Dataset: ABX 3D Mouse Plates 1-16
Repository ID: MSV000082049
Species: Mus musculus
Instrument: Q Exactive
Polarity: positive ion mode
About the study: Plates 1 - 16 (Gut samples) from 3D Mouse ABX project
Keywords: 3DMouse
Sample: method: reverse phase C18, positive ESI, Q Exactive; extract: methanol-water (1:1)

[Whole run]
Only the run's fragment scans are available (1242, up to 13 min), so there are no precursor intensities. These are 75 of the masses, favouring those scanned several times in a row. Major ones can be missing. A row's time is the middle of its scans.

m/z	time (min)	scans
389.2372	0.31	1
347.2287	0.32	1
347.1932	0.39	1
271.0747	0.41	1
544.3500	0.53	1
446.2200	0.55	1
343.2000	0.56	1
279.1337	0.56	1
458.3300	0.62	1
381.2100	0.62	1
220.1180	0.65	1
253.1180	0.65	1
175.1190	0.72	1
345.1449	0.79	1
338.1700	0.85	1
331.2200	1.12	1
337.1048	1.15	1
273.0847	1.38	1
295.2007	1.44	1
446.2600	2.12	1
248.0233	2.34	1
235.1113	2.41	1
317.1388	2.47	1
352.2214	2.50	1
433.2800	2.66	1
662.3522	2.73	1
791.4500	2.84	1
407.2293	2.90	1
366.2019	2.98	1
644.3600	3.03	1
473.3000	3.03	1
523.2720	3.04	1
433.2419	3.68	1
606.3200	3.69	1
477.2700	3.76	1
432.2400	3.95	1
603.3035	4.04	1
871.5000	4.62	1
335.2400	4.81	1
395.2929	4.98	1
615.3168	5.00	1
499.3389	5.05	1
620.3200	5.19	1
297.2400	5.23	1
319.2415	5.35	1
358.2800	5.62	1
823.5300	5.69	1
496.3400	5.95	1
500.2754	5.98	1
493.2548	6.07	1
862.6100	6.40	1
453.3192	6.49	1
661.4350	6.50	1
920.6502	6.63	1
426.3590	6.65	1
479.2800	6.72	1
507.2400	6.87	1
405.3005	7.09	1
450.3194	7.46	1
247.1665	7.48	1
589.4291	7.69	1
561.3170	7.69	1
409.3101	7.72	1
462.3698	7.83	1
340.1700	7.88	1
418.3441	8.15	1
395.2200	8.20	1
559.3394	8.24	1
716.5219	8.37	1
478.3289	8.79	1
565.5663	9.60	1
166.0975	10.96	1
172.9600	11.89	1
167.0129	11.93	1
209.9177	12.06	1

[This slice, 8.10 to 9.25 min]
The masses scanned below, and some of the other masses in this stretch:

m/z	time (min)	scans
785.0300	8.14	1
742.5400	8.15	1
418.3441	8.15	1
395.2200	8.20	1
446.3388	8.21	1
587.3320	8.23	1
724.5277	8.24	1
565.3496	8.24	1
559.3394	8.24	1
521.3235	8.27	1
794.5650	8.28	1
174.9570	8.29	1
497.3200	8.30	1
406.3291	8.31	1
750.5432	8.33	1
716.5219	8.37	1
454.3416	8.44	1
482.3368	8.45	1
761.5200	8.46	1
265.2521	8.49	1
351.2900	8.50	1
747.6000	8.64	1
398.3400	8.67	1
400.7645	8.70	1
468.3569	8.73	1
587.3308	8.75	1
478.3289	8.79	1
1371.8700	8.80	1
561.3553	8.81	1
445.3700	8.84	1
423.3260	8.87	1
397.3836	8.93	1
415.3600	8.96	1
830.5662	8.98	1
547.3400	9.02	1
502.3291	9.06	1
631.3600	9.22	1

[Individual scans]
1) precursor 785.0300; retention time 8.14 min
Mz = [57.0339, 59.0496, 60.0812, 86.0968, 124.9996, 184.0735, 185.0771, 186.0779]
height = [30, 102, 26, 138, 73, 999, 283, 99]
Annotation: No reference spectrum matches. Formula: undetermined. By mass alone: 86.0968 C5H12N+, 59.0496 C3H7O+.

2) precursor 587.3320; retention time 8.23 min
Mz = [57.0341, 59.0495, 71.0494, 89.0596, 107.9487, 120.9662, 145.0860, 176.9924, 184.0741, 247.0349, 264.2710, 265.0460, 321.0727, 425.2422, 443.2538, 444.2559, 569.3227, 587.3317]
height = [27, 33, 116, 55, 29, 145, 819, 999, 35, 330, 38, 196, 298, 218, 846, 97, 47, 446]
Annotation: Ion formula probably C28H53NaO9P+.
Peaks:
  71.0494: C4H7O+
  89.0596: C4H9O2+
  145.0860: C7H13O3+
  176.9924: C3H7NaO5P+
  247.0349: C7H13NaO6P+
  265.0460: C7H15NaO7P+
  425.2422: C21H39NaO5P+ loss of C7H14O4
  443.2538: C21H41NaO6P+ loss of C7H12O3
  569.3227: C28H51NaO8P+ loss of H2O
  587.3317: C28H53NaO9P+ (precursor)

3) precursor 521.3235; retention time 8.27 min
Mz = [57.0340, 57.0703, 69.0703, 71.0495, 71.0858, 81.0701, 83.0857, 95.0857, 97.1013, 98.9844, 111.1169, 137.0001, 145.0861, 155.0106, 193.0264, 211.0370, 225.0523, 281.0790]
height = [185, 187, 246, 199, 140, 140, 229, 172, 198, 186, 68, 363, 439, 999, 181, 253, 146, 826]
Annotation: Ion formula probably C26H50O8P+. This ion alone may not settle the call.
Peaks:
  57.0340: C3H5O+
  57.0703: C4H9+
  69.0703: C5H9+
  71.0495: C4H7O+
  71.0858: C5H11+
  81.0701: C6H9+
  83.0857: C6H11+
  95.0857: C7H11+
  97.1013: C7H13+
  98.9844: H4O4P+
  111.1169: C8H15+
  137.0001: C3H6O4P+
  145.0861: C7H13O3+
  155.0106: C3H8O5P+
  193.0264: C6H10O5P+
  211.0370: C6H12O6P+
  225.0523: C7H14O6P+
  281.0790: C10H18O7P+

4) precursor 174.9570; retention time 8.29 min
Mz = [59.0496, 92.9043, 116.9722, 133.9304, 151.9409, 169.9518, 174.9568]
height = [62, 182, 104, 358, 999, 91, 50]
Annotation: Likely inorganic or metal-containing ion.

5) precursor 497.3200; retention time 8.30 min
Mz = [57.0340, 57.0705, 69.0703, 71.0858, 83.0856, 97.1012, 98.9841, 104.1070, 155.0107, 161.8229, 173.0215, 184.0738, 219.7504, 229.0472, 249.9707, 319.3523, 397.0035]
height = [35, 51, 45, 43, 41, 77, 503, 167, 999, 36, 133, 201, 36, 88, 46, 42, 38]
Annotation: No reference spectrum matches. Formula: undetermined. By mass alone: 104.1070 C5H14NO+, 97.1012 C7H13+, 57.0705 C4H9+.

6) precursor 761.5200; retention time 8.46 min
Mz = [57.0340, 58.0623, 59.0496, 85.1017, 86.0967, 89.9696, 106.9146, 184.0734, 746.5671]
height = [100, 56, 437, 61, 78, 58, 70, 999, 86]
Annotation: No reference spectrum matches. Formula: undetermined. By mass alone: 86.0967 C5H12N+, 85.1017 C6H13+, 59.0496 C3H7O+, 57.0340 C3H5O+.

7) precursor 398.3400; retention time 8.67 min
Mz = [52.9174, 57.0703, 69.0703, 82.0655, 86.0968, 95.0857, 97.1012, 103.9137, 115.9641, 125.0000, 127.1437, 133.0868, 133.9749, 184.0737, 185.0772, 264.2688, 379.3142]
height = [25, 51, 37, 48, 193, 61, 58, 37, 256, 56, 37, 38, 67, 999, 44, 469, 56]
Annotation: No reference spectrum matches. Formula: undetermined. By mass alone: 97.1012 C7H13+, 95.0857 C7H11+, 86.0968 C5H12N+, 57.0703 C4H9+.

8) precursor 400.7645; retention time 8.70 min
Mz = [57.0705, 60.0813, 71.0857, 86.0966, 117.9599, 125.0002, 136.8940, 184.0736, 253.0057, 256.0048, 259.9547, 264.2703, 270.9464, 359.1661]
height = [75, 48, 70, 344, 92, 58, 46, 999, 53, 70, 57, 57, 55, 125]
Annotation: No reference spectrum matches. Formula: undetermined. By mass alone: 86.0966 C5H12N+, 71.0857 C5H11+, 57.0705 C4H9+.

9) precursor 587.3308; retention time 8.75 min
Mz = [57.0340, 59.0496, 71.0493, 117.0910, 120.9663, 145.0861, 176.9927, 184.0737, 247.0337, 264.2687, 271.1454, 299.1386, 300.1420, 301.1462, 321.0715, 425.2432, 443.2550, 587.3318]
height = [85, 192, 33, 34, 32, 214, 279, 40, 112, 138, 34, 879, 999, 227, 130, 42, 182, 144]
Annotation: Ion formula probably C28H53NaO9P+. This ion alone may not settle the call.
Peaks:
  57.0340: C3H5O+
  59.0496: C3H7O+
  145.0861: C7H13O3+
  176.9927: C3H7NaO5P+
  247.0337: C7H13NaO6P+
  299.1386: C13H25NaO4P+
  425.2432: C21H39NaO5P+ loss of C7H14O4
  587.3318: C28H53NaO9P+ (precursor)

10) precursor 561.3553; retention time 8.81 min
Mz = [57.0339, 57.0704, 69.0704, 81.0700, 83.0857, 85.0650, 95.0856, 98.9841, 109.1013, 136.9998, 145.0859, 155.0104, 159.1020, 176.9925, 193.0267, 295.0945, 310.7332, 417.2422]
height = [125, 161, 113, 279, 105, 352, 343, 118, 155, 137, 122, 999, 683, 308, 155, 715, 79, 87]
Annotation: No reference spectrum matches. Candidate ion formulas, none certain: C29H54O8P+, score 0.40. By mass alone: 159.1020 C8H15O3+, 109.1013 C8H13+, 95.0856 C7H11+, 85.0650 C5H9O+, 83.0857 C6H11+, 81.0700 C6H9+, 69.0704 C5H9+, 57.0704 C4H9+, 57.0339 C3H5O+.

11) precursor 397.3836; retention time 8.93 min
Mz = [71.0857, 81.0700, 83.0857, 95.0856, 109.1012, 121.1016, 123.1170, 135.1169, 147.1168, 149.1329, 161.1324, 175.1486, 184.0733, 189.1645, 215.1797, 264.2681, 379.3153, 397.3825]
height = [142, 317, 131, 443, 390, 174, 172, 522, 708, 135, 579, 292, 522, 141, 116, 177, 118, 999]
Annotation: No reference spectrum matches. Formula: undetermined. By mass alone: 161.1324 C12H17+, 149.1329 C11H17+, 147.1168 C11H15+, 135.1169 C10H15+, 123.1170 C9H15+, 121.1016 C9H13+, 109.1012 C8H13+, 95.0856 C7H11+, 83.0857 C6H11+, 81.0700 C6H9+, 71.0857 C5H11+.

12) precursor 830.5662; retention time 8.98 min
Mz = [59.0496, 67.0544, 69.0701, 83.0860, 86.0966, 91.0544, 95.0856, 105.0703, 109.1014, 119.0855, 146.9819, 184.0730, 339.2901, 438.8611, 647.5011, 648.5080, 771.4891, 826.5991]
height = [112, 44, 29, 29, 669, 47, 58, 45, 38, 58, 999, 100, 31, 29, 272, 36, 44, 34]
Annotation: C46H82NNaO8P+; most likely C46H82NO8P as [M+Na]+. No structure assigned.
Peaks:
  59.0496: C3H7O+
  67.0544: C5H7+
  86.0966: C5H12N+
  91.0544: C7H7+
  95.0856: C7H11+
  105.0703: C8H9+
  119.0855: C9H11+
  146.9819: C2H5NaO4P+

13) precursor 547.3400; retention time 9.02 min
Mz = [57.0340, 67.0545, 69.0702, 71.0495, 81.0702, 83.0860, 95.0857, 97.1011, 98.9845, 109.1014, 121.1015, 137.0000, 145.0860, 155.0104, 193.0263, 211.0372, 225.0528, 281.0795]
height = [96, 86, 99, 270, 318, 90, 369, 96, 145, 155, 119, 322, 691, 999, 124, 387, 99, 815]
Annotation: Ion formula probably C28H52O8P+.
Peaks:
  57.0340: C3H5O+
  67.0545: C5H7+
  69.0702: C5H9+
  71.0495: C4H7O+
  81.0702: C6H9+
  83.0860: C6H11+
  95.0857: C7H11+
  97.1011: C7H13+
  98.9845: H4O4P+
  109.1014: C8H13+
  121.1015: C9H13+
  137.0000: C3H6O4P+
  145.0860: C7H13O3+
  155.0104: C3H8O5P+
  193.0263: C6H10O5P+
  211.0372: C6H12O6P+
  225.0528: C7H14O6P+
  281.0795: C10H18O7P+

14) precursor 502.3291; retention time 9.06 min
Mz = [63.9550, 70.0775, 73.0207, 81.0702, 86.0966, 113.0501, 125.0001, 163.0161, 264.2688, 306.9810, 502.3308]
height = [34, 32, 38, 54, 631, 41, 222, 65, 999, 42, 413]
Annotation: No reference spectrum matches. Candidate ion formulas, none certain: C26H49NO6P+, score 0.67. If right, neutral C26H48NO6P, [M+H]+. Assuming C26H49NO6P+: fragment formulas: 264.2688 C18H34N+, 163.0161 C5H8O4P+, 125.0001 C2H6O4P+, 86.0966 C5H12N+, 81.0702 C6H9+.

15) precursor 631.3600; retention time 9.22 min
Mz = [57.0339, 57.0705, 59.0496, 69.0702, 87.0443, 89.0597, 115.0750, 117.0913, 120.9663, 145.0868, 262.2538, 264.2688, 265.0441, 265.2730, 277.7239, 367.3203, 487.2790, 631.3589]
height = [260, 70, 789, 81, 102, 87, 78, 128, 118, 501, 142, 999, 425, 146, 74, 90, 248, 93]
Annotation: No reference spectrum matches. Formula: undetermined. By mass alone: 145.0868 C7H13O3+, 117.0913 C6H13O2+, 89.0597 C4H9O2+, 87.0443 C4H7O2+, 69.0702 C5H9+, 59.0496 C3H7O+, 57.0705 C4H9+, 57.0339 C3H5O+.

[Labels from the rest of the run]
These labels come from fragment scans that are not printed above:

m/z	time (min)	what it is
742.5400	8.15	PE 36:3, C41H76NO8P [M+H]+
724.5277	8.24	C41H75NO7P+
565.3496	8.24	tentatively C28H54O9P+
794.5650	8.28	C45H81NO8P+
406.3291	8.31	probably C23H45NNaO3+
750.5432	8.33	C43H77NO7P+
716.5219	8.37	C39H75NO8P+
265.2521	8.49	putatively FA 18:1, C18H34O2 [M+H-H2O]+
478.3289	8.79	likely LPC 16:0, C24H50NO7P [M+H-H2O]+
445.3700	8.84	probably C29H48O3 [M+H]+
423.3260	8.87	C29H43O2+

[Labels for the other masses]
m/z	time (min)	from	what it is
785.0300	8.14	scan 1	not assigned
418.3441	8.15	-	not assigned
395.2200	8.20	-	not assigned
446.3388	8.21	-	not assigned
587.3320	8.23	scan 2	tentatively C28H53NaO9P+
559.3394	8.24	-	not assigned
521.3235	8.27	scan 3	tentatively C26H50O8P+
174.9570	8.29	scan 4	probably an inorganic or metal-containing ion
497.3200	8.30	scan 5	not assigned
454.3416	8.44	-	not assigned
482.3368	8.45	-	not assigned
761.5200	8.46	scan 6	not assigned
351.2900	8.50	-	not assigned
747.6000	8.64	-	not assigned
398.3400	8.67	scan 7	not assigned
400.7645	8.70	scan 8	not assigned
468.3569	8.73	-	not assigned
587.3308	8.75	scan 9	tentatively C28H53NaO9P+
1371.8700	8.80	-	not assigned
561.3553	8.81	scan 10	not assigned
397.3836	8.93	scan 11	not assigned
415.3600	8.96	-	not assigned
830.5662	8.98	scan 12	probably C46H82NO8P [M+Na]+
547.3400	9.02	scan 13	tentatively C28H52O8P+
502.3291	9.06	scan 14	not assigned
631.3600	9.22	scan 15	not assigned